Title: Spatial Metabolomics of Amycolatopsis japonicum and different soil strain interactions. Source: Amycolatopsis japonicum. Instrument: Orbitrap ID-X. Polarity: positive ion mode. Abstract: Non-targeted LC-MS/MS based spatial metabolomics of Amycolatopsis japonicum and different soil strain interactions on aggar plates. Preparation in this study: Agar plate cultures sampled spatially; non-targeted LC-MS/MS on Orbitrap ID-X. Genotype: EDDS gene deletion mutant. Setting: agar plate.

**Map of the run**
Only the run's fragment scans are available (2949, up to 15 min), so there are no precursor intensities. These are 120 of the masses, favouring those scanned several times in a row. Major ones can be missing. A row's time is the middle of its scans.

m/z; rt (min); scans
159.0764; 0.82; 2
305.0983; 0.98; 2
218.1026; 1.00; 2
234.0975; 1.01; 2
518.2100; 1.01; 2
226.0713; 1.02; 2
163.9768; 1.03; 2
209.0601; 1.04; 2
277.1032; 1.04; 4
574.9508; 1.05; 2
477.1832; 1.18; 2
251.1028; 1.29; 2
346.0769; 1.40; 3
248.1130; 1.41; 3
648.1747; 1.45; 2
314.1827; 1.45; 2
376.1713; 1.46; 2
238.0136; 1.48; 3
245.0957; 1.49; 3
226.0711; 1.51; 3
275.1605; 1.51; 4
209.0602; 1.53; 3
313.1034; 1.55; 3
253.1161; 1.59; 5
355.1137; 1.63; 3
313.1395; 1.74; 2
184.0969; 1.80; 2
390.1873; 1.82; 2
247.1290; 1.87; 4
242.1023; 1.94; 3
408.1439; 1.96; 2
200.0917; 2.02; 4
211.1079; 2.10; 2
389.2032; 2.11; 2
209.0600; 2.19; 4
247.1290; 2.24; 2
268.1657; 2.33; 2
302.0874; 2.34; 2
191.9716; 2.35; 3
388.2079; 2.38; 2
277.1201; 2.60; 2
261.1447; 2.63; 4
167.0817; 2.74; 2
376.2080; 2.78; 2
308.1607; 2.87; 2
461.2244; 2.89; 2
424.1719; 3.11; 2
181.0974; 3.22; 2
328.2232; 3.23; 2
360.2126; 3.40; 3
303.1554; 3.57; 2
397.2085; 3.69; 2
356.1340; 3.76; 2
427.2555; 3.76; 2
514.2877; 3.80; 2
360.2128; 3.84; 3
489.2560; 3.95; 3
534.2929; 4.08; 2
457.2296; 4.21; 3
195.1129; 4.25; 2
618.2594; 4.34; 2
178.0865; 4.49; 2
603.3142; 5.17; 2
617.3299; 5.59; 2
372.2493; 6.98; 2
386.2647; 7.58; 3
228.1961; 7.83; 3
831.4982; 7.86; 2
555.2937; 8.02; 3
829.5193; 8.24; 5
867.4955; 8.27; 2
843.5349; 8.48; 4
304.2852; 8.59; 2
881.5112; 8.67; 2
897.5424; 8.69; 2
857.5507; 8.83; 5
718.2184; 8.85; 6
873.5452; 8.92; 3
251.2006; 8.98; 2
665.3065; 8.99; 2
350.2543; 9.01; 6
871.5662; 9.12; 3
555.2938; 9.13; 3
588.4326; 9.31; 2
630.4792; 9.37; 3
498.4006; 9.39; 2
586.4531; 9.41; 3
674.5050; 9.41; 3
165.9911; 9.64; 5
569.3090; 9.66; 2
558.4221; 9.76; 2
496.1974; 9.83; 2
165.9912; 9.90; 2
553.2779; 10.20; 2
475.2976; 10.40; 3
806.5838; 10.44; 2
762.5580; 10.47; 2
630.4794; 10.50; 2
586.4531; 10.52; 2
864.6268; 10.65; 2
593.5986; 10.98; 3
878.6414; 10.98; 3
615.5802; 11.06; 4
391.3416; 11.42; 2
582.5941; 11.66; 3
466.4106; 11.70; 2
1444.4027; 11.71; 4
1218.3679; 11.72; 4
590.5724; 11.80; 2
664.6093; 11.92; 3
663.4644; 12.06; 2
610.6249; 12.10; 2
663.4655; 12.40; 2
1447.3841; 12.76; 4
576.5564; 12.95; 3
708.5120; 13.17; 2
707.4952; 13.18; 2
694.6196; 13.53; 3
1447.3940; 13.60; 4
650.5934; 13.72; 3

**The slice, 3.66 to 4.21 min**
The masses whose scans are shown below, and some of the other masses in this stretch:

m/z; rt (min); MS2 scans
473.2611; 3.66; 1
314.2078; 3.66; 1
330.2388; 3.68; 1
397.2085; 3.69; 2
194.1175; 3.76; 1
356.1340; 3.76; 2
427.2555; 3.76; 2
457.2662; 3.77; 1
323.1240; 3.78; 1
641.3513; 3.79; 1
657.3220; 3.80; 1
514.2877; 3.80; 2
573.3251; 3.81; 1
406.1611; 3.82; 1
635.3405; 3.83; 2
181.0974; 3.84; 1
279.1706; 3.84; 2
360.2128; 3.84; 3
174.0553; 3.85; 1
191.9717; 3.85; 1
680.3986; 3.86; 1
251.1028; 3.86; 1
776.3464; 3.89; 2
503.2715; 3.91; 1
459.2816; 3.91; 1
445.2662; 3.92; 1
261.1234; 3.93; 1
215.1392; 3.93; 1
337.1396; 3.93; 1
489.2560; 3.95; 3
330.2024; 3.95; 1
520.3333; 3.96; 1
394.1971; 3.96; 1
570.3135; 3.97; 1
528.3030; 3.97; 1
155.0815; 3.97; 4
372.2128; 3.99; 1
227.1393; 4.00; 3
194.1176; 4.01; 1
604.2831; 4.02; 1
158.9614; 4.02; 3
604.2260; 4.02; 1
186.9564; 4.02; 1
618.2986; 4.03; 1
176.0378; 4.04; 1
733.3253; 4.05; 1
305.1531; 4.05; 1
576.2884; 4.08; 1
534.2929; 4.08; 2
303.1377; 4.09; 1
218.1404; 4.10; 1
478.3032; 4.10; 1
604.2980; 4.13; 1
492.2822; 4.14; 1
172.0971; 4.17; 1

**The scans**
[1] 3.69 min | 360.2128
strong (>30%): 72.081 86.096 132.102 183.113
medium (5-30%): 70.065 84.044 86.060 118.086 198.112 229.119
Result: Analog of gamma-Glutamylleucine (CC(C)CC(N=C(O)CCC(N)C(=O)O)C(=O)O); mass difference +99.0684, +C5H9NO. So [M+H]+ of C16H29N3O6. Treat the relationship as a lead only.
Assigned peaks: 84.044 C4H6NO+ | 86.060 C4H8NO+ | 86.096 C5H12N+ | 132.102 C6H14NO2+ | 183.113 C9H15N2O2+ | 198.112 C10H16NO3+

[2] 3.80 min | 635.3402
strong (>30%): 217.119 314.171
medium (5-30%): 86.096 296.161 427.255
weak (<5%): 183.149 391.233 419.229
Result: Likely formula C30H46N6O9 ([M+H]+, ion C30H47N6O9+). Confidence 0.94. Class: Polypeptides.
Assigned peaks: 86.096 C5H12N+ | 183.149 C10H19N2O+ | 296.161 C14H22N3O4+ | 314.171 C14H24N3O5+ | 419.229 C21H31N4O5+ | 427.255 C20H35N4O6+
Structure candidates for C30H46N6O9 [M+H]+, most likely first: 13% CC(C)CC(NC(=O)C1CCCN1C(=O)C1CCC(=O)N1)C(=O)N1CCCC1C(=O)N1CCCC1C(=O)NC(C(=O)O)C(C)O (in silico) | 3% CCC(C)C(NC(=O)C1CCCN1C(=O)C1CCC(=O)N1)C(=O)N1CCCC1C(=O)N1CCCC1C(=O)NC(C(=O)O)C(C)O (in silico) | 84% other

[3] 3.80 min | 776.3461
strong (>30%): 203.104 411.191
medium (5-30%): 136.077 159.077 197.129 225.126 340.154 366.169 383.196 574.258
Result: Likely formula C35H49N7O13 ([M+H]+, ion C35H50N7O13+). Confidence 0.93. Class: Polypeptides.
Assigned peaks: 203.104 C9H11N6+ | 225.126 C14H15N3+• | 340.154 C20H22NO4+ | 366.169 C22H24NO4+ | 574.258 C23H38N6O11+•
Structure candidates for C35H49N7O13 [M+H]+, most likely first: 10% CC(C)CC(NC(=O)C1CCC(=O)N1)C(=O)NC(CC(=O)O)C(=O)NC(C)C(=O)NC(Cc1ccc(O)cc1)C(=O)N1CCCC1C(=O)NC(CO)C(=O)O (in silico) | 90% other

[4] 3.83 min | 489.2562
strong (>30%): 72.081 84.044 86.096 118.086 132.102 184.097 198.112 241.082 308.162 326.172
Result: Likely formula C21H36N4O9 ([M+H]+, ion C21H37N4O9+). Confidence 0.99. Class: Carboxylic acids and derivatives.
Assigned peaks: 72.081 C4H10N+ | 84.044 C4H6NO+ | 86.096 C5H12N+ | 118.086 C5H12NO2+ | 132.102 C6H14NO2+ | 184.097 C9H14NO3+ | 198.112 C10H16NO3+ | 241.082 C10H13N2O5+ | 308.162 C17H24O5+• | 326.172 C17H26O6+•

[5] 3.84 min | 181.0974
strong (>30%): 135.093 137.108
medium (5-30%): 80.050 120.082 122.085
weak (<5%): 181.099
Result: Composition C9H13N2O2+; not identified further. A better scan would help confirm this.

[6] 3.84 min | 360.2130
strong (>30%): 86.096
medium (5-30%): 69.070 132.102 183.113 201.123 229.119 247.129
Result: Likely formula C16H29N3O6 ([M+H]+, ion C16H30N3O6+). Confidence 0.99.
Assigned peaks: 69.070 C5H9+ | 86.096 C5H12N+ | 132.102 C6H14NO2+ | 183.113 C9H15N2O2+ | 201.123 C9H17N2O3+ | 229.119 C10H17N2O4+ | 247.129 C10H19N2O5+
Structure candidates for C16H29N3O6 [M+H]+, most likely first: 13% Ile-Asp-Ile, CCC(C)C(N)C(=O)NC(CC(=O)O)C(=O)NC(C(=O)O)C(C)CC | 8% Leu-Asp-Ile, CCC(C)C(NC(=O)C(CC(=O)O)NC(=O)C(N)CC(C)C)C(=O)O | 6% Ile-Asp-Leu, CCC(C)C(N)C(=O)NC(CC(=O)O)C(=O)NC(CC(C)C)C(=O)O | 6% Leu-Asp-Leu, CC(C)CC(N)C(=O)NC(CC(=O)O)C(=O)NC(CC(C)C)C(=O)O | 67% other

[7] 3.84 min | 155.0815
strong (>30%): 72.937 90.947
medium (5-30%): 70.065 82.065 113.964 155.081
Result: Tentative composition C7H11N2O2+. May be an in-source fragment. Much of the strong signal is not assigned to this ion.

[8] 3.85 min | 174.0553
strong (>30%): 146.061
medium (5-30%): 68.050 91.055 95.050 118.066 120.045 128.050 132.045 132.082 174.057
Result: Composition C10H8NO2+; not identified further. Another ion of the same compound would help confirm this.

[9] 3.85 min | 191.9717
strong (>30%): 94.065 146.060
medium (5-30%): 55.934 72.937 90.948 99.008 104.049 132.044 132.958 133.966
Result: No confident formula. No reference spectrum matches.

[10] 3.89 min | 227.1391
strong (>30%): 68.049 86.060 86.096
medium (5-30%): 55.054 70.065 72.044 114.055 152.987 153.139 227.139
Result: Formula C11H18N2O3, ion [M+H]+. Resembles cyclo(L-Leu-L-4-Hyp) (CC(C)CC1NC(=O)C2CC(O)CN2C1=O) but not peak for peak; possibly an isomer. Class: Organic acids and derivatives / Carboxylic acids and derivatives.
Assigned peaks: 68.049 C4H6N+ | 70.065 C4H8N+ | 72.044 C3H6NO+ | 86.060 C4H8NO+ | 86.096 C5H12N+ | 114.055 C5H8NO2+ | 153.139 C9H17N2+ | 227.139 precursor

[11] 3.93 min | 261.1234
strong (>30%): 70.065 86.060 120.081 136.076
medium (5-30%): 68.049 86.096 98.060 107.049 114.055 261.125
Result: Composition C14H17N2O3+; not identified further. Confidence 1.00. Class: Carboxylic acids and derivatives.
Assigned peaks: 68.049 C4H6N+ | 70.065 C4H8N+ | 86.060 C4H8NO+ | 86.096 C5H12N+ | 98.060 C5H8NO+ | 107.049 C7H7O+ | 114.055 C5H8NO2+ | 120.081 C8H10N+ | 136.076 C8H10NO+ | 261.125 precursor

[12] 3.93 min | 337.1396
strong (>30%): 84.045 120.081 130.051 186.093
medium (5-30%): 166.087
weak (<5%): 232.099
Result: Tentative composition C16H21N2O6+. Another ion of the same compound would help confirm this. Confidence 0.72.
Assigned peaks: 84.045 C4H6NO+ | 120.081 C8H10N+ | 130.051 C5H8NO3+

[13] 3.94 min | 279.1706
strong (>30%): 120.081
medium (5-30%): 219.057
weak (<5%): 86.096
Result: Tentatively H-Phe-Leu-OH, CC(C)CC(NC(=O)C(N)Cc1ccccc1)C(=O)O or a related isomer (C15H22N2O3, [M+H]+). Confidence 0.53. Class: Carboxylic acids and derivatives.
Assigned peaks: 86.096 C5H12N+ | 120.081 C8H10N+

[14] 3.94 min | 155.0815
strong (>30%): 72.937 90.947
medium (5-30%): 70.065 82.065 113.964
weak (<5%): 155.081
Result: Tentative composition C7H11N2O2+. May be an in-source fragment. Much of the strong signal is not assigned to this ion.

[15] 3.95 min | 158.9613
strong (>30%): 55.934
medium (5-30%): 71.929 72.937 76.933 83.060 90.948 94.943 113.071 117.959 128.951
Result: Likely salt cluster ion. Confidence 0.80.

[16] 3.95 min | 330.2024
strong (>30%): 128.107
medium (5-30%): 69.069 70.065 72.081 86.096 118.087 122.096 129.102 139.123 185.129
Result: Likely formula C15H27N3O5 ([M+H]+, ion C15H28N3O5+). Confidence 0.86.
Assigned peaks: 69.069 C5H9+ | 70.065 C4H8N+ | 72.081 C4H10N+ | 86.096 C5H12N+ | 118.087 C5H12NO2+ | 122.096 C8H12N+ | 128.107 C7H14NO+ | 129.102 C6H13N2O+ | 139.123 C8H15N2+

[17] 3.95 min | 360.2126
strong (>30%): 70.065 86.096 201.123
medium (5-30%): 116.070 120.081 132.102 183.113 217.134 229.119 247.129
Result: Likely formula C16H29N3O6 ([M+H]+, ion C16H30N3O6+). Confidence 1.00.
Assigned peaks: 70.065 C4H8N+ | 86.096 C5H12N+ | 116.070 C5H10NO2+ | 120.081 C8H10N+ | 132.102 C6H14NO2+ | 183.113 C9H15N2O2+ | 201.123 C9H17N2O3+ | 217.134 C13H17N2O+ | 229.119 C10H17N2O4+ | 247.129 C10H19N2O5+
Structure candidates for C16H29N3O6 [M+H]+, most likely first: 13% Ile-Asp-Ile, CCC(C)C(N)C(=O)NC(CC(=O)O)C(=O)NC(C(=O)O)C(C)CC | 8% Leu-Asp-Ile, CCC(C)C(NC(=O)C(CC(=O)O)NC(=O)C(N)CC(C)C)C(=O)O | 6% Ile-Asp-Leu, CCC(C)C(N)C(=O)NC(CC(=O)O)C(=O)NC(CC(C)C)C(=O)O | 6% Leu-Asp-Leu, CC(C)CC(N)C(=O)NC(CC(=O)O)C(=O)NC(CC(C)C)C(=O)O | 67% other

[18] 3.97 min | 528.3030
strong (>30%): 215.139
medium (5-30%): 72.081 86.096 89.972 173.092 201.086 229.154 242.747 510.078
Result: Tentative composition C24H42N5O8+. Confidence 0.63.
Assigned peaks: 72.081 C4H10N+ | 86.096 C5H12N+ | 173.092 C7H13N2O3+ | 201.086 C8H13N2O4+ | 215.139 C10H19N2O3+ | 229.154 C11H21N2O3+
Structure candidates for C24H41N5O8 [M+H]+, most likely first: 12% CCC(C)C(NC(=O)C(CCC(=O)O)NC(=O)C(C)N)C(=O)N1CCCC1C(=O)NC(C(=O)O)C(C)C (in silico) | 88% other

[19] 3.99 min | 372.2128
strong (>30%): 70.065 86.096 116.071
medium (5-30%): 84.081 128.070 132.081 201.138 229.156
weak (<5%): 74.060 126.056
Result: Likely formula C17H29N3O6 ([M+H]+, ion C17H30N3O6+). Confidence 0.88. Class: Carboxylic acids and derivatives.
Assigned peaks: 70.065 C4H8N+ | 74.060 C3H8NO+ | 84.081 C5H10N+ | 86.096 C5H12N+ | 116.071 C5H10NO2+ | 126.056 C6H8NO2+ | 128.070 C6H10NO2+ | 132.081 C9H10N+ | 201.138 C13H17N2+

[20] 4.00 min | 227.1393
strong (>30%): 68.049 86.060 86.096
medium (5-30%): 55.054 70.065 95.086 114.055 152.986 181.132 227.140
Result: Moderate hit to cyclo(L-Leu-L-4-Hyp), O=C1NC(CC(C)C)C(=O)N2CC(O)CC12; C11H18N2O3 as [M+H]+. The formula is firmer than the structure. (Organic acids and derivatives > Carboxylic acids and derivatives).
Assigned peaks: 68.049 C4H6N+ | 86.060 C4H8NO+ | 86.096 C5H12N+ | 114.055 C5H8NO2+ | 181.132 C10H17N2O+ | 227.140 precursor

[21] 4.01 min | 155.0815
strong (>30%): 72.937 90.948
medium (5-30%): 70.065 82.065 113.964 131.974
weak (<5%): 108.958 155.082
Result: Tentative composition C7H11N2O2+. May be an in-source fragment. Much of the strong signal is not assigned to this ion.

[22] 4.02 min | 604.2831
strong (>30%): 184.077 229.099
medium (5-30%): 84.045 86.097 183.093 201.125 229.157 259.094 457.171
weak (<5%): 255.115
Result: Small ions: 86.097 C5H12N+, 84.045 C4H6NO+. No confident formula. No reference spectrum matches.

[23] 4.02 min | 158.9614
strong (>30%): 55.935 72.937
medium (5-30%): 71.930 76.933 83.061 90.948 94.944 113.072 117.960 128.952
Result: Likely salt cluster ion. Confidence 0.80.

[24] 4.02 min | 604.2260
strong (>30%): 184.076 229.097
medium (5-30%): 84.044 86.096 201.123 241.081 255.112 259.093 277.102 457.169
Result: Small ions: 86.096 C5H12N+, 84.044 C4H6NO+. No confident formula. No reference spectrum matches.

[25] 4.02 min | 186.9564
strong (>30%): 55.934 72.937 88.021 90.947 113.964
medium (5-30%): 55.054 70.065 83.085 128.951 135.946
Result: Likely inorganic or metal-containing ion. Confidence 0.80.

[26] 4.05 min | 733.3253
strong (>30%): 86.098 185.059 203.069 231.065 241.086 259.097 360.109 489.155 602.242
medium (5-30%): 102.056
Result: Likely formula C30H48N6O15 ([M+H]+, ion C30H49N6O15+). Confidence 0.73.
Assigned peaks: 203.069 C12H11O3+ | 231.065 C13H11O4+ | 241.086 C15H13O3+ | 360.109 C19H14N5O3+ | 489.155 C16H29N2O15+
Structure candidates for C30H48N6O15 [M+H]+, most likely first: 11% CCC(C)C(N)C(=O)NC(CC(=O)O)C(=O)NC(CC(=O)O)C(=O)NC(CCC(=O)O)C(=O)NC(CCC(=O)O)C(=O)NC(C(=O)O)C(C)CC (in silico) | 6% CCC(C)C(NC(=O)C(CCC(=O)O)NC(=O)C(NC(=O)C(CC(=O)O)NC(=O)C(CC(=O)O)NC(=O)C(N)CCC(=O)O)C(C)CC)C(=O)O (in silico) | 83% other

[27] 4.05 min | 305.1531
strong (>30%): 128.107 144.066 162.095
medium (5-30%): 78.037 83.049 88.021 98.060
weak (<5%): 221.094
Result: Likely formula C13H24N2O4S ([M+H]+, ion C13H25N2O4S+). Confidence 0.88.
Assigned peaks: 78.037 C2H8NS+ | 83.049 C5H7O+ | 88.021 C3H6NS+ | 98.060 C5H8NO+ | 128.107 C7H14NO+ | 144.066 C6H10NO3+ | 162.095 C7H16NOS+ | 221.094 C8H17N2O3S+

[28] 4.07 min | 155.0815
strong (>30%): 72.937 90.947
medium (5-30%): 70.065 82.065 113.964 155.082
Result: Tentative composition C7H11N2O2+. Much of the strong signal is not assigned to this ion.

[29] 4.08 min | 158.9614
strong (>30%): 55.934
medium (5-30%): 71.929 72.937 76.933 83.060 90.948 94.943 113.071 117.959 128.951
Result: Likely salt cluster ion. Confidence 0.80.

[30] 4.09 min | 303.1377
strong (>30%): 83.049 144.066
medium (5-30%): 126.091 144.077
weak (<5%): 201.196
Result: Tentative composition C13H23N2O4S+. Confidence 0.51.
Assigned peaks: 83.049 C5H7O+ | 126.091 C7H12NO+ | 144.066 C6H10NO3+

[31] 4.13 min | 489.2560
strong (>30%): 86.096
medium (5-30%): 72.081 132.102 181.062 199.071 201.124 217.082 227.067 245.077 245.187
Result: Likely formula C21H36N4O9 ([M+H]+, ion C21H37N4O9+). Confidence 0.96.
Assigned peaks: 72.081 C4H10N+ | 86.096 C5H12N+ | 132.102 C6H14NO2+ | 199.071 C8H11N2O4+ | 201.124 C9H17N2O3+ | 217.082 C8H13N2O5+ | 227.067 C9H11N2O5+ | 245.077 C9H13N2O6+ | 245.187 C12H25N2O3+

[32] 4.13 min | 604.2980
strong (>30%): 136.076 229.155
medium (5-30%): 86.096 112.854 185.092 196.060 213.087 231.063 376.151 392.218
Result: Tentative composition C29H42N5O9+. Confidence 0.71.
Assigned peaks: 86.096 C5H12N+ | 136.076 C8H10NO+ | 185.092 C8H13N2O3+ | 196.060 C9H10NO4+ | 213.087 C9H13N2O4+ | 229.155 C11H21N2O3+ | 376.151 C18H22N3O6+ | 392.218 C20H30N3O5+

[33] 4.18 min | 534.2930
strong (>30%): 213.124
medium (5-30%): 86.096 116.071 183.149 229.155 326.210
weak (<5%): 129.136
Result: Likely formula C26H39N5O7 ([M+H]+, ion C26H40N5O7+). Confidence 0.90.
Assigned peaks: 86.096 C5H12N+ | 116.071 C5H10NO2+ | 183.149 C10H19N2O+ | 213.124 C10H17N2O3+ | 229.155 C11H21N2O3+

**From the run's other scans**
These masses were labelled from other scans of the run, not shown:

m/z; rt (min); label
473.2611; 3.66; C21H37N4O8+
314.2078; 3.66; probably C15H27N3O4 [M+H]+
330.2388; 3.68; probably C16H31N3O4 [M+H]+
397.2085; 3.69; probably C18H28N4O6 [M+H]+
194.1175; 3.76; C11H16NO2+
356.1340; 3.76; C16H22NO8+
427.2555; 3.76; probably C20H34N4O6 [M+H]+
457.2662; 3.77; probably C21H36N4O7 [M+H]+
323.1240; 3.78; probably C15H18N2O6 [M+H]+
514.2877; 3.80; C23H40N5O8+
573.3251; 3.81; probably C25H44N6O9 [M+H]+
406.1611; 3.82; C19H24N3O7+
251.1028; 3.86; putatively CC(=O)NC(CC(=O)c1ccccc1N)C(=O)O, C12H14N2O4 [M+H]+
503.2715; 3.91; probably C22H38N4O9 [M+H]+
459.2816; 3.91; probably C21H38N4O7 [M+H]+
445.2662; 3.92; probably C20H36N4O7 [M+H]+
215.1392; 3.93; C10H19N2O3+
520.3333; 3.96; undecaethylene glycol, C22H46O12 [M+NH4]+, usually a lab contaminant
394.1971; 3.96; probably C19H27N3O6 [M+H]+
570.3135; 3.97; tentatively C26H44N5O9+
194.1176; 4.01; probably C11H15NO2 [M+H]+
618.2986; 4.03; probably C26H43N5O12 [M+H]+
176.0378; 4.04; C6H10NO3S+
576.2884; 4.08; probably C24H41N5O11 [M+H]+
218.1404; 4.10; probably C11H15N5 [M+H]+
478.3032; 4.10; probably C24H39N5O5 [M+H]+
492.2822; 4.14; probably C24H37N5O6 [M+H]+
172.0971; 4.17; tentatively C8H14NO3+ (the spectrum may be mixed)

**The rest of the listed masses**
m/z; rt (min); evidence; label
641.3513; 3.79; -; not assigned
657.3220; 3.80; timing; probably [M+Na]+ of the molecule that gives 635.3405 (C30H46N6O9)
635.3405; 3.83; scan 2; probably C30H46N6O9 [M+H]+
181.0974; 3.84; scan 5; probably C9H13N2O2+
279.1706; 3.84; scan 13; tentatively H-Phe-Leu-OH or an isomer, C15H22N2O3 [M+H]+
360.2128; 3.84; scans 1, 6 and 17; probably C16H29N3O6 [M+H]+
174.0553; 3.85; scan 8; probably C10H8NO2+
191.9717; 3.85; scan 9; not assigned
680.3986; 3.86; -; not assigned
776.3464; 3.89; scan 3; probably C35H49N7O13 [M+H]+
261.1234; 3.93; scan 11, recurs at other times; C14H17N2O3+ (perhaps background, or a peak's tail)
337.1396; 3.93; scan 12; tentatively C16H21N2O6+
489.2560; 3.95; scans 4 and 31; probably C21H36N4O9 [M+H]+
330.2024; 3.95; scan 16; probably C15H27N3O5 [M+H]+
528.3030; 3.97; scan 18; tentatively C24H42N5O8+
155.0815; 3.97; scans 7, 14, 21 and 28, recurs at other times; tentatively C7H11N2O2+ (the spectrum may be mixed) (perhaps background, or a peak's tail)
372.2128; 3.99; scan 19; probably C17H29N3O6 [M+H]+
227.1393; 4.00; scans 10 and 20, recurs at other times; tentatively cyclo(L-Leu-L-4-Hyp) or an isomer, C11H18N2O3 [M+H]+ (perhaps background, or a peak's tail)
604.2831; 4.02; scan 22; not assigned
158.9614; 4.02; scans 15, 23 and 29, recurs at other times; probably a salt cluster ion (perhaps background, or a peak's tail)
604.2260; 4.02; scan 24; not assigned
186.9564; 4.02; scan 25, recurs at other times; probably an inorganic or metal-containing ion (perhaps background, or a peak's tail)
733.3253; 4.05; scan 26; probably C30H48N6O15 [M+H]+
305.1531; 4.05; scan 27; probably C13H24N2O4S [M+H]+
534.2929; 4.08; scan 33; probably C26H39N5O7 [M+H]+
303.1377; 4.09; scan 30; tentatively C13H23N2O4S+
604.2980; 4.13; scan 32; tentatively C29H42N5O9+

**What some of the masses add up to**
- At 3.83 min, 2 masses probably come from one molecule, C30H46N6O9: 635.3405 [M+H]+ and 657.3220 [M+Na]+.